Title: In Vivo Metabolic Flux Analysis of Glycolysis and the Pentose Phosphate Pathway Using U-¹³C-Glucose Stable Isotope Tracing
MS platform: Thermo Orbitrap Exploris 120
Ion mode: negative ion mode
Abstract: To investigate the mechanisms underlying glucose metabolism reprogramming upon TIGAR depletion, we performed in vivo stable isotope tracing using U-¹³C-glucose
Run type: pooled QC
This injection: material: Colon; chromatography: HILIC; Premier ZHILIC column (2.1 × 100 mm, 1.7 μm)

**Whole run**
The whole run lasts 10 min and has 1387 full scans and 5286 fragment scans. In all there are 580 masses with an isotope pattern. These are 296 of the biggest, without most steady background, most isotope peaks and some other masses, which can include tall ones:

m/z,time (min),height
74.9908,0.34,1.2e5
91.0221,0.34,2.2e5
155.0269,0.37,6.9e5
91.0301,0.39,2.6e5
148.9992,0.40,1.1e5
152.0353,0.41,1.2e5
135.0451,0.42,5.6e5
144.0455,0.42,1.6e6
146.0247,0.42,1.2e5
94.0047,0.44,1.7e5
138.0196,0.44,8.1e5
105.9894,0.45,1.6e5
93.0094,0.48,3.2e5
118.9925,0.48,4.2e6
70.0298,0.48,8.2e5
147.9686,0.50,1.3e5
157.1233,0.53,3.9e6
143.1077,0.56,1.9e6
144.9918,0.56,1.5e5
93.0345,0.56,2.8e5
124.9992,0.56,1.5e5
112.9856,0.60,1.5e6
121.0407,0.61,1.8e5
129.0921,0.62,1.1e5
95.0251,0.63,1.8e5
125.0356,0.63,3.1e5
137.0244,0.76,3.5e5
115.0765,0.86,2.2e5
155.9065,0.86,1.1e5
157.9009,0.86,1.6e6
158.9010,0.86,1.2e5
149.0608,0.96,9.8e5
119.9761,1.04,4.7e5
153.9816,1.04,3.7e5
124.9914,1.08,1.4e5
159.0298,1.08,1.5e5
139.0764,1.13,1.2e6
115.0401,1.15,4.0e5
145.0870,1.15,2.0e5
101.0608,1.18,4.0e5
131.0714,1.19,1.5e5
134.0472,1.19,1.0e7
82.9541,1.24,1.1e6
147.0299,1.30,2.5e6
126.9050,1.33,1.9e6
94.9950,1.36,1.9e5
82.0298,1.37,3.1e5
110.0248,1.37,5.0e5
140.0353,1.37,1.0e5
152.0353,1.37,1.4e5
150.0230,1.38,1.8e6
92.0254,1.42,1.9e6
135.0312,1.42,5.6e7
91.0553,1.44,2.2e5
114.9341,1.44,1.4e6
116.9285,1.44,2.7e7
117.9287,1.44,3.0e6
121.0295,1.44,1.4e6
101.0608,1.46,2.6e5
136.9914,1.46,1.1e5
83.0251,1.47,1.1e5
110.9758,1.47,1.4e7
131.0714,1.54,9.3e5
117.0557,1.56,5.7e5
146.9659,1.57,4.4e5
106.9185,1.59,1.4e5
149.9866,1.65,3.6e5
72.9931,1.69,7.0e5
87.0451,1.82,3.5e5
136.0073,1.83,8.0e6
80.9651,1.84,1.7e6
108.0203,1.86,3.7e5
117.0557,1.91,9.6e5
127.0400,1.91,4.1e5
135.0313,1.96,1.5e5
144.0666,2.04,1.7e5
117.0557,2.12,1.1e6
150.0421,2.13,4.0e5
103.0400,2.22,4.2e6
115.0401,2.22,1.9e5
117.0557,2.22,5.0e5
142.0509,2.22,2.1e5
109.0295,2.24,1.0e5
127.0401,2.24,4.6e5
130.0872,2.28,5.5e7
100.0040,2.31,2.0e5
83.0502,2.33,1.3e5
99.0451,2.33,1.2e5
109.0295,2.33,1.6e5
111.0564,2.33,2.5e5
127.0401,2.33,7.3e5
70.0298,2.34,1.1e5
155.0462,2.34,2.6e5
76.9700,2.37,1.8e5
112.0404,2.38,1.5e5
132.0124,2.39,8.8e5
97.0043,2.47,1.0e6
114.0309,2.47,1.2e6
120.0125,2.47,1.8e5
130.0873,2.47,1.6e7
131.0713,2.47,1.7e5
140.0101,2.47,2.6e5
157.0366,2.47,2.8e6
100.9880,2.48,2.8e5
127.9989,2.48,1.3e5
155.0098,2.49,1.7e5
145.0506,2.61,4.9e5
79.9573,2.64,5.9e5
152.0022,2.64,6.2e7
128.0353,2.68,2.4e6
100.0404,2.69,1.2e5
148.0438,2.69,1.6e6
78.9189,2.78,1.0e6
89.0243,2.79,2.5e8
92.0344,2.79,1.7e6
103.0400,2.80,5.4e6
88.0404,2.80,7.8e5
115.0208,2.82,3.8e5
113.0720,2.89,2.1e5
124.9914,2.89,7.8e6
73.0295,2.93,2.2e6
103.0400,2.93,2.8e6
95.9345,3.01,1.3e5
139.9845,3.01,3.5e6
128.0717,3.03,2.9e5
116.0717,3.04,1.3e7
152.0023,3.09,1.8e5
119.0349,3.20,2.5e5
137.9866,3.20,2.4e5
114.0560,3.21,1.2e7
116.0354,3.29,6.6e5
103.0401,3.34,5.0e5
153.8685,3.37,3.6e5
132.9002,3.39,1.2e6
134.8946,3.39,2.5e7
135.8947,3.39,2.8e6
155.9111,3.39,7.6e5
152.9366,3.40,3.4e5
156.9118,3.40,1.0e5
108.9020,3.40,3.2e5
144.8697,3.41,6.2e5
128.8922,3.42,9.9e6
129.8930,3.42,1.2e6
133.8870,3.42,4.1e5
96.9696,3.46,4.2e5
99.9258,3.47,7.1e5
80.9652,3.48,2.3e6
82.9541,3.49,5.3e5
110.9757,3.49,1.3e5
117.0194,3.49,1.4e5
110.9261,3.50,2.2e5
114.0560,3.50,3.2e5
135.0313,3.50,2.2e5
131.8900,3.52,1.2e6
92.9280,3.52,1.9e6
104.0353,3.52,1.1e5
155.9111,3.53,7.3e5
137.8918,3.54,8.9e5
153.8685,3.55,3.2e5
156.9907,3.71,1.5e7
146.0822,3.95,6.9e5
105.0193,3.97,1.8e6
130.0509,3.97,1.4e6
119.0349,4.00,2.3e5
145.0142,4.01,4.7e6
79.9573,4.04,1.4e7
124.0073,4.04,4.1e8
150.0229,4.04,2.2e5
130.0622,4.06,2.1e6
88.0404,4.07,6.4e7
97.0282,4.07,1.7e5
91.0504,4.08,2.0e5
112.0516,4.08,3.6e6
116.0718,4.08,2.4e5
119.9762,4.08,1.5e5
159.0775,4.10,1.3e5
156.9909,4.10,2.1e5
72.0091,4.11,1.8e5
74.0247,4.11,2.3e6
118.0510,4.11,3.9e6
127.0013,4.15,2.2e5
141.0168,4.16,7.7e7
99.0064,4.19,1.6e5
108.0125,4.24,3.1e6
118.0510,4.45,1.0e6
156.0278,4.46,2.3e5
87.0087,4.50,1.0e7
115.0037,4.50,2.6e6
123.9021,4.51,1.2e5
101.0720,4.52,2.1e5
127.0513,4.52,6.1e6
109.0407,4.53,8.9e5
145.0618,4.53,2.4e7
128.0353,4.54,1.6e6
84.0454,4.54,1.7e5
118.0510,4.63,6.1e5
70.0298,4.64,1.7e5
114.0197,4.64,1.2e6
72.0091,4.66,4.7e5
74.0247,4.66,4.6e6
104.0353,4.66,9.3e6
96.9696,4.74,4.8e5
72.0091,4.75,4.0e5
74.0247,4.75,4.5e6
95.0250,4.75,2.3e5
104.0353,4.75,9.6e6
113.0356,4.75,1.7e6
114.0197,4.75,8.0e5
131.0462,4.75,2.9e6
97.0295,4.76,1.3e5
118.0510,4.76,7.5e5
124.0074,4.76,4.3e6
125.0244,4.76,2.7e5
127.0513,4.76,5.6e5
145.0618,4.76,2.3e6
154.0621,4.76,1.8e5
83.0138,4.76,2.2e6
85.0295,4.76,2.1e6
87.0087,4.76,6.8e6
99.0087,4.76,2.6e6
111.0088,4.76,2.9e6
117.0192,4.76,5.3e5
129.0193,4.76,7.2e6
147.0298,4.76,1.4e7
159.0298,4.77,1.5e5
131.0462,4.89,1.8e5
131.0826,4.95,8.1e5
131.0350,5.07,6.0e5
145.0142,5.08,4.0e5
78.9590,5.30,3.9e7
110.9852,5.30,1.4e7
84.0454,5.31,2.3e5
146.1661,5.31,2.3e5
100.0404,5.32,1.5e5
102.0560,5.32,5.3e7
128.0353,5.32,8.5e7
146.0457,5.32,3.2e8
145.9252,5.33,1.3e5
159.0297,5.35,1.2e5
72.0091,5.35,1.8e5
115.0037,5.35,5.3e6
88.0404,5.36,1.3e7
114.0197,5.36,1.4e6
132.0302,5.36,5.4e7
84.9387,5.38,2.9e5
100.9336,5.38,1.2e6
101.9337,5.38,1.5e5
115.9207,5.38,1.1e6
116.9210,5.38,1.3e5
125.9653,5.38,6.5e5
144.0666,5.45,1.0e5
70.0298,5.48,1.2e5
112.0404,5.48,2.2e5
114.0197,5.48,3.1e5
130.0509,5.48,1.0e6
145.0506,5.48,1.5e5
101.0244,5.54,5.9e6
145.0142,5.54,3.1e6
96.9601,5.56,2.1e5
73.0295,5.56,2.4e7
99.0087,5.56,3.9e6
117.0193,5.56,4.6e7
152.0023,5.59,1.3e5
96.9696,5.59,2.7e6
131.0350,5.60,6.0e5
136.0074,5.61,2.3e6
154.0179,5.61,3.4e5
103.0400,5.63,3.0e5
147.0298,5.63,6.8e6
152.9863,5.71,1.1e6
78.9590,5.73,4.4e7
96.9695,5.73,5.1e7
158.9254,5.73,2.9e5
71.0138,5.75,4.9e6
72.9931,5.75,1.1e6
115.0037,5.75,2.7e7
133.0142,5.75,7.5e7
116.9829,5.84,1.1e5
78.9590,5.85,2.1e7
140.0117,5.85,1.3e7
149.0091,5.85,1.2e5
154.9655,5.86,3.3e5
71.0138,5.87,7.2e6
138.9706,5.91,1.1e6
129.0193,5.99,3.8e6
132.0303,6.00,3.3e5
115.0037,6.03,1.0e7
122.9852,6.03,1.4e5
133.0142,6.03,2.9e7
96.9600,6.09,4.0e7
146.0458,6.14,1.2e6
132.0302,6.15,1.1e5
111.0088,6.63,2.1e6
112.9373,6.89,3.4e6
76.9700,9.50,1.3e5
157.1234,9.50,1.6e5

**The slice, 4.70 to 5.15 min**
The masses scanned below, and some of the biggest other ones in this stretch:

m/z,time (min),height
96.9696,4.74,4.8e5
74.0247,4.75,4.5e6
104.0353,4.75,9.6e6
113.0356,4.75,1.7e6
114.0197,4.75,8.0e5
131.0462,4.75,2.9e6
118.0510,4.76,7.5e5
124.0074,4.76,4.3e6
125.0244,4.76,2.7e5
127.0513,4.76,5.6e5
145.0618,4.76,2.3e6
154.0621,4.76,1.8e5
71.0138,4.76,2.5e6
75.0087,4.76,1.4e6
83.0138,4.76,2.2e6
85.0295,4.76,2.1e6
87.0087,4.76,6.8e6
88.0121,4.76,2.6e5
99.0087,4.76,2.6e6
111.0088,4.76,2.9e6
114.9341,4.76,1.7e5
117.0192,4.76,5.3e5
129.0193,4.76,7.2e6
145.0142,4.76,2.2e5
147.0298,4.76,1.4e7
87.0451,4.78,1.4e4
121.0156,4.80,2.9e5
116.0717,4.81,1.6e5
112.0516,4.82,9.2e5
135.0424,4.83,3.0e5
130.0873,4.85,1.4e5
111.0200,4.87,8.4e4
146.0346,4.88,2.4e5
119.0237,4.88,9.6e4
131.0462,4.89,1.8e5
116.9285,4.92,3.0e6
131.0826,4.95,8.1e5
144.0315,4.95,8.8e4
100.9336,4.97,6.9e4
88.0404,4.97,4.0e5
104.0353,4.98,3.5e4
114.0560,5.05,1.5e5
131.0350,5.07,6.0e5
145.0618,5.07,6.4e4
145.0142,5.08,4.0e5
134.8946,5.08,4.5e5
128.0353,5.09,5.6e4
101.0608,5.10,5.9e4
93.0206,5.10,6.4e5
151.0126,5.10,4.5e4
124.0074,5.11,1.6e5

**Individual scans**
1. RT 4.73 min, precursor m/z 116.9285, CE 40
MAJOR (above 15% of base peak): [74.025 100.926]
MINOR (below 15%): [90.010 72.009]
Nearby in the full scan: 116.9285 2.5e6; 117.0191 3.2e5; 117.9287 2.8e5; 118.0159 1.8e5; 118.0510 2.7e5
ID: Unassigned.

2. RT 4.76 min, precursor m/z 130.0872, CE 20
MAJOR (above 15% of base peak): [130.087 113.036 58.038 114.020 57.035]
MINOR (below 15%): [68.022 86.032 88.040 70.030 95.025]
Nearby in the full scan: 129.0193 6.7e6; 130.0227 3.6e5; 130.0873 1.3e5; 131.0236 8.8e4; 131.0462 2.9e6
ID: Ion formula C6H12NO2-; adduct and structure open. The spectrum may be mixed.

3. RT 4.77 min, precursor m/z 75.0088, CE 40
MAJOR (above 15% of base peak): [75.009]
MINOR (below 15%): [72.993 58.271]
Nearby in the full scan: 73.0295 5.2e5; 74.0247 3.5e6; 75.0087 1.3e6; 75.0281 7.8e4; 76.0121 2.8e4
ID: Ion formula C2H3O3-; adduct and structure open. Possibly formed in the source.

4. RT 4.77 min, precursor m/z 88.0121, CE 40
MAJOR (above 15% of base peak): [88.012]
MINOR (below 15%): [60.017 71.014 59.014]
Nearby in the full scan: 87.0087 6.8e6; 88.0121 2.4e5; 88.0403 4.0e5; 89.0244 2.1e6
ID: Ion formula C3H3O3-; adduct and structure open. What was isolated is the M+1 isotope of that ion. The spectrum may be mixed.

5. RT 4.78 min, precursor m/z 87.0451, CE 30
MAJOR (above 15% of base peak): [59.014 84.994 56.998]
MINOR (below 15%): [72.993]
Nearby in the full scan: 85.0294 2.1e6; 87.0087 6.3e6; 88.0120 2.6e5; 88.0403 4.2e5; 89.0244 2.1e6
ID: Ion C4H7O2-, likely [M-H]- of C4H8O2; structure open.
Ranked candidates for C4H8O2 [M-H]-: butyrate, CCCC(=O)O: 21% | isobutanoate, CC(C)C(=O)O: 11% | Ethyl acetate, CCOC(C)=O: 3% | something else: 65%
Assigned peaks: 56.998 C2HO2- (loss of C2H6) | 59.014 C2H3O2- (loss of C2H4)

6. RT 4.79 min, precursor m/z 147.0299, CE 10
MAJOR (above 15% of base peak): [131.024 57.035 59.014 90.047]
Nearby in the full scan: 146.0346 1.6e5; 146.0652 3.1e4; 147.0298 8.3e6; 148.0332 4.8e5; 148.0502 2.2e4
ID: Ion formula C5H7O5-; adduct and structure open.
Assigned peaks: 57.035 C3H5O- (loss of C2H2O4) | 59.014 C2H3O2- (loss of C3H4O3)

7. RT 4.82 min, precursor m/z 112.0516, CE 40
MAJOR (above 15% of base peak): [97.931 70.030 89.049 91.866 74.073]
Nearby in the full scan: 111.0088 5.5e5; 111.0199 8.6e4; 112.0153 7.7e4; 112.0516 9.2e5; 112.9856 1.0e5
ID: Ion formula C4H6N3O-; adduct and structure open. This scan alone may not settle the call. Some main peaks are unassigned, so the spectrum may be mixed.

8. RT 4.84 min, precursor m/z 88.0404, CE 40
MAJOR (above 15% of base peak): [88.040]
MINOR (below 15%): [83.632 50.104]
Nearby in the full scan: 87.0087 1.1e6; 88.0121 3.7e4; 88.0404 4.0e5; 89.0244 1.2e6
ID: Ion formula C3H6NO2-; adduct and structure open. This scan alone may not settle the call.

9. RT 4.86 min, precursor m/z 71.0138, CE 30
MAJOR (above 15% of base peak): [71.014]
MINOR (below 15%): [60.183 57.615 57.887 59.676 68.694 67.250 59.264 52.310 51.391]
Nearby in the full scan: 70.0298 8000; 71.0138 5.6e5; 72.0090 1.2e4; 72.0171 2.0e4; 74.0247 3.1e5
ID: Ion formula probably C3H3O2-.

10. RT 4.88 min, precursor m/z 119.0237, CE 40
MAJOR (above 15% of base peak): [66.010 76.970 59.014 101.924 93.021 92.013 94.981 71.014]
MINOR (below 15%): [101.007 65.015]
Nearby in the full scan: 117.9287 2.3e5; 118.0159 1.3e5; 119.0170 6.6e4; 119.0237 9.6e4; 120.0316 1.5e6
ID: Low-mass fragments fit 71.014 C3H3O2-, 59.014 C2H3O2-. The spectrum may be mixed.

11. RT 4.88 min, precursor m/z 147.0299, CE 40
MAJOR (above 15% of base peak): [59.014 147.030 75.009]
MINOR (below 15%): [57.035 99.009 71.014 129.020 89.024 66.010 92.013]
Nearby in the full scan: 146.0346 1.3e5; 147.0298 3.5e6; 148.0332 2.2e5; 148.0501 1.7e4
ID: Ion formula C5H7O5-; adduct and structure open.
Assigned peaks: 57.035 C3H5O- (loss of C2H2O4) | 59.014 C2H3O2- (loss of C3H4O3) | 71.014 C3H3O2- (loss of C2H4O3) | 75.009 C2H3O3- (loss of C3H4O2) | 89.024 C3H5O3- (loss of C2H2O2) | 99.009 C4H3O3- (loss of CH4O2) | 129.020 C5H5O4- (loss of H2O) | 147.030 C5H7O5- (precursor)

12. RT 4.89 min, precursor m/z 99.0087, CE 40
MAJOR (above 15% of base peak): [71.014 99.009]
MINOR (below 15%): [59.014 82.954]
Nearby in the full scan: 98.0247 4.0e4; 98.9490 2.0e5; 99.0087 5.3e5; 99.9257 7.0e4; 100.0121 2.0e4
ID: Appears at about the same time as scan 11, which has this ion among its fragments, so it may be a piece broken off in the ion source. Without that clue: Ion C4H3O3-, likely [M-H]- of C4H4O3; structure open.
Assigned peaks: 71.014 C3H3O2- (loss of CO) | 99.009 C4H3O3- (precursor)

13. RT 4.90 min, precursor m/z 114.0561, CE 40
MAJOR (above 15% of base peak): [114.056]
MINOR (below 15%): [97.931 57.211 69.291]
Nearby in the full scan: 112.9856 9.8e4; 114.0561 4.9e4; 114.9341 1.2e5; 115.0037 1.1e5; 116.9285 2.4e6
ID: Ion formula C5H8NO2-; adduct and structure open. This scan alone may not settle the call.

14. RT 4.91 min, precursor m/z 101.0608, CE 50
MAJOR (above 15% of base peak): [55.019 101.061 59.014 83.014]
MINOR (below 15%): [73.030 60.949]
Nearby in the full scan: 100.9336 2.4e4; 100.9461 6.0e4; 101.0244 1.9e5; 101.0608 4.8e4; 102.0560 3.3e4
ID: Tentatively Ethyl propionate, CCOC(=O)CC (C5H10O2, [M-H]-). The spectrum may be mixed.
Ranked candidates for C5H10O2 [M-H]-: Ethyl propionate, CCOC(=O)CC: 63% | 2-methylbutanoate, CCC(C)C(=O)O: 4% | something else: 33%
Assigned peaks: 55.019 C3H3O- (loss of C2H6O) | 59.014 C2H3O2- (loss of C3H6) | 73.030 C3H5O2- (loss of C2H4) | 101.061 C5H9O2- (precursor)

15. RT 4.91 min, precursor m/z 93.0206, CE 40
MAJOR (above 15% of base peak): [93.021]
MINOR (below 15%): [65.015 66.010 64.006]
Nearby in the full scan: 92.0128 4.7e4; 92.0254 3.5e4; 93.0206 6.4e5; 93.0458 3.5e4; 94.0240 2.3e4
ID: Ion C3HN4-, likely [M-H]- of C3H2N4; structure open.

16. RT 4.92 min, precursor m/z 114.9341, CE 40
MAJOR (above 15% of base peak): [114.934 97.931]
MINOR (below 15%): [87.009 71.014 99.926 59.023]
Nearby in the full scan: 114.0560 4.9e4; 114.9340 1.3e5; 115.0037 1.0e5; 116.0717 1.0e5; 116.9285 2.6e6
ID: Not annotated. The spectrum may be mixed.

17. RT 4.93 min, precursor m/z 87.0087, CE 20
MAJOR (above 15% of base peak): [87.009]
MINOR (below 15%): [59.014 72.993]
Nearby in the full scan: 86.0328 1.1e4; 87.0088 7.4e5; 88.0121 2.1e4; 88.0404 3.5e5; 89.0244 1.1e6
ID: Ion C3H3O3-, likely [M-H]- of C3H4O3; structure open. This scan alone may not settle the call.
Ranked candidates for C3H4O3 [M-H]-: Glycidic acid, O=C(O)C1CO1: 23% | Pyruvic acid, CC(=O)C(=O)O: 8% | something else: 69%
Assigned peaks: 59.014 C2H3O2- (loss of CO) | 72.993 C2HO3- (loss of CH2) | 87.009 C3H3O3- (precursor)

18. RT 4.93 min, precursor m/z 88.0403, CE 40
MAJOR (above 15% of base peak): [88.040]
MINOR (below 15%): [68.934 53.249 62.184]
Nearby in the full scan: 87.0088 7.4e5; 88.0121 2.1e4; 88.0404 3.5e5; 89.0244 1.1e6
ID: Ion formula C3H6NO2-; adduct and structure open. This scan alone may not settle the call.

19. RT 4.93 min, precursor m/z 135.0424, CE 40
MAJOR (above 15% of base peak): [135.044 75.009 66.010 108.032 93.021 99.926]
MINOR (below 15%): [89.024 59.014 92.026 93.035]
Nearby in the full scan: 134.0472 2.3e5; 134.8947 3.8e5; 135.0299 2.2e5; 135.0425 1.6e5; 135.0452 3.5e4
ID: Ion C4H3N6-, likely [M-H]- of C4H4N6; structure open. The spectrum may be mixed.

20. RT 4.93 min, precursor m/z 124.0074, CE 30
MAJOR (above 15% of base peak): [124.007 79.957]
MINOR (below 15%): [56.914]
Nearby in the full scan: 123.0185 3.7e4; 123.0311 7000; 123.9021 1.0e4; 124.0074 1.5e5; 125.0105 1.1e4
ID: Ion C2H6NO3S-, likely [M-H]- of C2H7NO3S; structure open. This scan alone may not settle the call.
Ranked candidates for C2H7NO3S [M-H]-: Taurine, NCCS(=O)(=O)O: 44% | dimethylsulfamic acid, CN(C)S(=O)(=O)O: 3% | ethylsulfamic acid, CCNS(=O)(=O)O: 3% | something else: 50%

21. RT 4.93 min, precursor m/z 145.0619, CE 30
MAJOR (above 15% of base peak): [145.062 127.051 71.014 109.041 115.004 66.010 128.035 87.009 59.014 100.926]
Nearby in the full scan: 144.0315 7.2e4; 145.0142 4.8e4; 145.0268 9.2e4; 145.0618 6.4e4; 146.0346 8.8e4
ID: Likely Glutamine, NC(=O)CCC(N)C(=O)O (C5H10N2O3, [M-H]-). Likely class: Carboxylic acids and derivatives. The spectrum may be mixed.
Ranked candidates for C5H10N2O3 [M-H]-: Glutamine, NC(=O)CCC(N)C(=O)O: 79% | something else: 21%
Assigned peaks: 59.014 C2H3O2- acetate or sugar cross-ring ion | 71.014 C3H3O2- (loss of C2H6N2O) | 87.009 C3H3O3- (loss of C2H6N2) | 109.041 C5H5N2O- (loss of 2 H2O) | 127.051 C5H7N2O2- (loss of H2O) | 128.035 C5H6NO3- (loss of NH3) | 145.062 C5H9N2O3- (precursor)

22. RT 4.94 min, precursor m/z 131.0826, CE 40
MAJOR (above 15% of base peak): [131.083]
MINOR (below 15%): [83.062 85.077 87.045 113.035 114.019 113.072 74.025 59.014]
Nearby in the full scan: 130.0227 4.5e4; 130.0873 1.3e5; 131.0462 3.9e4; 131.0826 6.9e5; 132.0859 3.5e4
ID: Ion formula C5H11N2O2-; adduct and structure open.
Assigned peaks: 59.014 C2H3O2- (loss of C3H8N2) | 74.025 C2H4NO2- (loss of C3H7N) | 83.062 C4H7N2- (loss of CH4O2) | 85.077 C4H9N2- (loss of CH2O2) | 87.045 C4H7O2- (loss of CH4N2) | 113.072 C5H9N2O- (loss of H2O) | 131.083 C5H11N2O2- (precursor)

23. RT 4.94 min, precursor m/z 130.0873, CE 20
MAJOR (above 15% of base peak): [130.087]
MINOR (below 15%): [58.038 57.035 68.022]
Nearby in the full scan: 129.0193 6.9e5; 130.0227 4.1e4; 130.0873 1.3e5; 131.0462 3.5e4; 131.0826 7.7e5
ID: Ion formula C6H12NO2-; adduct and structure open.

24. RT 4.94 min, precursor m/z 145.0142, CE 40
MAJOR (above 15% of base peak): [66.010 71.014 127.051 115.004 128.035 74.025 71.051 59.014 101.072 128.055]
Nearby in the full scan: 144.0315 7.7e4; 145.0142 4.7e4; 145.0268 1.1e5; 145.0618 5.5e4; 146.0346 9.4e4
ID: Ion formula C5H5O5-; adduct and structure open. The spectrum may be mixed.

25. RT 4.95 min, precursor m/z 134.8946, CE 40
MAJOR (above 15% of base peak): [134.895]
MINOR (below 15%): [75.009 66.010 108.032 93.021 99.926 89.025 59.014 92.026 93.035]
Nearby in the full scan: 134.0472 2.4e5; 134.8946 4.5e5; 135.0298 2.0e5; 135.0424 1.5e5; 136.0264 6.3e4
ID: No confident match or formula.

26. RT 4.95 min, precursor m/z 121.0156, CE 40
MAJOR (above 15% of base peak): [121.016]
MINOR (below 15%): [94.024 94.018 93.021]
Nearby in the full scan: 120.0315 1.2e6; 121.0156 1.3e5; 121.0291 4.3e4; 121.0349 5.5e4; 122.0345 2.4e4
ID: Ion formula probably C4HN4O-.

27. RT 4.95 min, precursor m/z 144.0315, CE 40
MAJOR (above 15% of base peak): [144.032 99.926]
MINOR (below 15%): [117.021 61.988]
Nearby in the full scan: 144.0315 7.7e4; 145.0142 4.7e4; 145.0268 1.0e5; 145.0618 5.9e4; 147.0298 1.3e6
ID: Ion formula probably C6H2N5-.

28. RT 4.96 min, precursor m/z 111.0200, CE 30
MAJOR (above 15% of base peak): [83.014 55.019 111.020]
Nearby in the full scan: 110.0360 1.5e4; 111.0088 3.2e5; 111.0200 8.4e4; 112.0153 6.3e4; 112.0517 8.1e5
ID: Ion C4H3N2O2-, likely [M-H]- of C4H4N2O2; structure open. The spectrum may be mixed.

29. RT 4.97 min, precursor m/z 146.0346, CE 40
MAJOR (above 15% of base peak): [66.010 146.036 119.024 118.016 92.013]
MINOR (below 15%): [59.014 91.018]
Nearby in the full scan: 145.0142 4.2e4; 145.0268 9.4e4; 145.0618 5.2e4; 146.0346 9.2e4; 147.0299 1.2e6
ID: Ion formula probably C7H4N3O-.

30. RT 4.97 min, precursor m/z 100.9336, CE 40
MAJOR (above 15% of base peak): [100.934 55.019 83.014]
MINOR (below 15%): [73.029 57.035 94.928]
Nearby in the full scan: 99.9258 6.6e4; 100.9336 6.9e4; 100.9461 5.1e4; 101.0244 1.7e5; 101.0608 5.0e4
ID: Unassigned. The spectrum may be mixed.

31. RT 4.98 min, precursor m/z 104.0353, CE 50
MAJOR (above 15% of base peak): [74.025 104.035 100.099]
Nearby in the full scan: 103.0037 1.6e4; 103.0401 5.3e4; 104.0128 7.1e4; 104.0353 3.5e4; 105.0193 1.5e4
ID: Ion C3H6NO3-, likely [M-H]- of C3H7NO3; structure open. This scan alone may not settle the call. The spectrum may be mixed.
Ranked candidates for C3H7NO3 [M-H]-: SERINE, NC(CO)C(=O)O: 33% | something else: 67%
Assigned peaks: 74.025 C2H4NO2- (loss of CH2O) | 104.035 C3H6NO3- (precursor)

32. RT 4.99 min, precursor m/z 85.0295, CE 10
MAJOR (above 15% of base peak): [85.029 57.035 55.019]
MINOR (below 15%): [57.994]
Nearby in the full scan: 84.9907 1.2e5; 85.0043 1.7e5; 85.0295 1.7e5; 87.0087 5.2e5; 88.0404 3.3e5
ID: Tentatively Methacrylic acid, C=C(C)C(=O)O (C4H6O2, [M-H]-). The spectrum may be mixed.
Ranked candidates for C4H6O2 [M-H]-: Methacrylic acid, C=C(C)C(=O)O: 53% | Crotonic acid, CC=CC(=O)O: 14% | something else: 33%
Assigned peaks: 55.019 C3H3O- (loss of CH2O) | 57.035 C3H5O- (loss of CO) | 85.029 C4H5O2- (precursor)

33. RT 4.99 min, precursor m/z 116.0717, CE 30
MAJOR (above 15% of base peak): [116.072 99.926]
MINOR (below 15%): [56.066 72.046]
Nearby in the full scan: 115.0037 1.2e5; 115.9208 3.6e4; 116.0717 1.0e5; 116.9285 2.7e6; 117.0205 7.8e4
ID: Ion formula C5H10NO2-; adduct and structure open. This scan alone may not settle the call.

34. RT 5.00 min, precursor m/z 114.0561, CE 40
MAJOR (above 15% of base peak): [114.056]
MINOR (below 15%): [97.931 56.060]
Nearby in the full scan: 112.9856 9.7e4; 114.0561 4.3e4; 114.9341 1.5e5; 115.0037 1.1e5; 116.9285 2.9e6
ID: Ion formula C5H8NO2-; adduct and structure open. This scan alone may not settle the call.

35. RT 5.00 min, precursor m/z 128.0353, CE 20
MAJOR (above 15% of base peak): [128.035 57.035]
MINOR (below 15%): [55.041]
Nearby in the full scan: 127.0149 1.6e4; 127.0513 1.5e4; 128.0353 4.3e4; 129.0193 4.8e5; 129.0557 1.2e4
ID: Ion formula C5H6NO3-; adduct and structure open. This scan alone may not settle the call.
Assigned peaks: 57.035 C3H5O- (loss of C2HNO2) | 128.035 C5H6NO3- (precursor)

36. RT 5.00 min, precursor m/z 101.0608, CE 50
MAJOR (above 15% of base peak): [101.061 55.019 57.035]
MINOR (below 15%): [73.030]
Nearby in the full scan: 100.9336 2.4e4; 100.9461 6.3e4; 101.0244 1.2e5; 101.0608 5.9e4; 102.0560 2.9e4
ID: Tentatively Ethyl propionate, CCOC(=O)CC (C5H10O2, [M-H]-). The spectrum may be mixed.
Ranked candidates for C5H10O2 [M-H]-: Ethyl propionate, CCOC(=O)CC: 60% | 2-methylbutanoate, CCC(C)C(=O)O: 4% | something else: 36%
Assigned peaks: 55.019 C3H3O- (loss of C2H6O) | 57.035 C3H5O- (loss of C2H4O) | 73.030 C3H5O2- (loss of C2H4) | 101.061 C5H9O2- (precursor)

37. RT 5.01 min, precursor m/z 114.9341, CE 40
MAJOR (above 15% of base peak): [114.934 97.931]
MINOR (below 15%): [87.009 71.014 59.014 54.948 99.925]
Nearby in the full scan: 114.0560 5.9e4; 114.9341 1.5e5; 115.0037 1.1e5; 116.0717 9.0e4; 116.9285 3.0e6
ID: Unknown. The spectrum may be mixed.

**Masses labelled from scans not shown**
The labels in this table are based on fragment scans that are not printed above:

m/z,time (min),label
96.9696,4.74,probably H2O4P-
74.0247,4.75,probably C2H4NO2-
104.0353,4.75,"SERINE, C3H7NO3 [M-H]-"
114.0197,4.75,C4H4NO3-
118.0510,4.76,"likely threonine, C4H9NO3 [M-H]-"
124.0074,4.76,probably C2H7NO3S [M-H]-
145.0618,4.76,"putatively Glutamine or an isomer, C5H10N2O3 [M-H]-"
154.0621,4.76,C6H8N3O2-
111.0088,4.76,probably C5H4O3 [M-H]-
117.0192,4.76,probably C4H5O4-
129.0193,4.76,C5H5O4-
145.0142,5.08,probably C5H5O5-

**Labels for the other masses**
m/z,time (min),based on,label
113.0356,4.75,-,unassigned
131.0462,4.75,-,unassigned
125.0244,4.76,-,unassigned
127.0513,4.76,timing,probably [M-H-H2O]- of the molecule that gives 145.0618 (putatively Glutamine or an isomer)
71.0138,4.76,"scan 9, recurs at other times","tentatively C3H3O2- (perhaps background, or a peak's tail)"
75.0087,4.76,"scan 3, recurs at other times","probably C2H3O3- (perhaps background, or a peak's tail)"
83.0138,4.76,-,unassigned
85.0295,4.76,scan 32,"tentatively Methacrylic acid, C4H6O2 [M-H]- (the spectrum may be mixed), usually a lab contaminant"
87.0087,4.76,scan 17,probably C3H4O3 [M-H]-
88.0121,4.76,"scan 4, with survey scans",probably an isotope peak of 87.0087
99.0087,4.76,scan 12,probably C4H4O3 [M-H]-
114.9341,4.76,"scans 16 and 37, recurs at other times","unassigned (perhaps background, or a peak's tail)"
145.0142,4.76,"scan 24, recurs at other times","probably C5H5O5- (the spectrum may be mixed) (perhaps background, or a peak's tail)"
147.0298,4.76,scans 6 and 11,C5H7O5-
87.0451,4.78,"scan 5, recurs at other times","probably C4H8O2 [M-H]- (perhaps background, or a peak's tail)"
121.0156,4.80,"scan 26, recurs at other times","tentatively C4HN4O- (perhaps background, or a peak's tail)"
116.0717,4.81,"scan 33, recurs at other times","probably C5H10NO2- (perhaps background, or a peak's tail)"
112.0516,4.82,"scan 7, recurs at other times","probably C4H6N3O- (the spectrum may be mixed) (perhaps background, or a peak's tail)"
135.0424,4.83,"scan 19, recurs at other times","probably C4H4N6 [M-H]- (the spectrum may be mixed) (perhaps background, or a peak's tail)"
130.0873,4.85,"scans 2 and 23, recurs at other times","probably C6H12NO2- (the spectrum may be mixed) (perhaps background, or a peak's tail)"
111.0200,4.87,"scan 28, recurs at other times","probably C4H4N2O2 [M-H]- (the spectrum may be mixed) (perhaps background, or a peak's tail)"
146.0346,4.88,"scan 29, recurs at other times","tentatively C7H4N3O- (perhaps background, or a peak's tail)"
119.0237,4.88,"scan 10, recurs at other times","unassigned (perhaps background, or a peak's tail)"
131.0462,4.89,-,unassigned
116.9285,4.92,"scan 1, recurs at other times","unassigned (perhaps background, or a peak's tail)"
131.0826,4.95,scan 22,C5H11N2O2-
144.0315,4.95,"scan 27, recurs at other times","tentatively C6H2N5- (perhaps background, or a peak's tail)"
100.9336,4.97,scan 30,unassigned
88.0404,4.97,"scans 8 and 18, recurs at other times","probably C3H6NO2- (perhaps background, or a peak's tail)"
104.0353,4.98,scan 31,probably C3H7NO3 [M-H]- (the spectrum may be mixed)
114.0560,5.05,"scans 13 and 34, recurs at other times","probably C5H8NO2- (perhaps background, or a peak's tail)"
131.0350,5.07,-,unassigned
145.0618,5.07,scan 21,"likely Glutamine, C5H10N2O3 [M-H]- (the spectrum may be mixed)"
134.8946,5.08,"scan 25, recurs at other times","unassigned (perhaps background, or a peak's tail)"
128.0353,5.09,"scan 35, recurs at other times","probably C5H6NO3- (perhaps background, or a peak's tail)"
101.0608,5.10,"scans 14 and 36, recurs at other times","tentatively Ethyl propionate, C5H10O2 [M-H]- (the spectrum may be mixed) (perhaps background, or a peak's tail)"
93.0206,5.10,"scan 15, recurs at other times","probably C3H2N4 [M-H]- (perhaps background, or a peak's tail)"
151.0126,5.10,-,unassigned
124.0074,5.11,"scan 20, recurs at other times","probably C2H7NO3S [M-H]- (perhaps background, or a peak's tail)"

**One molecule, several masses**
- At 4.76 min, 2 masses probably come from one molecule, putatively Glutamine or an isomer (C5H10N2O3): 145.0618 [M-H]- and 127.0513 [M-H-H2O]-.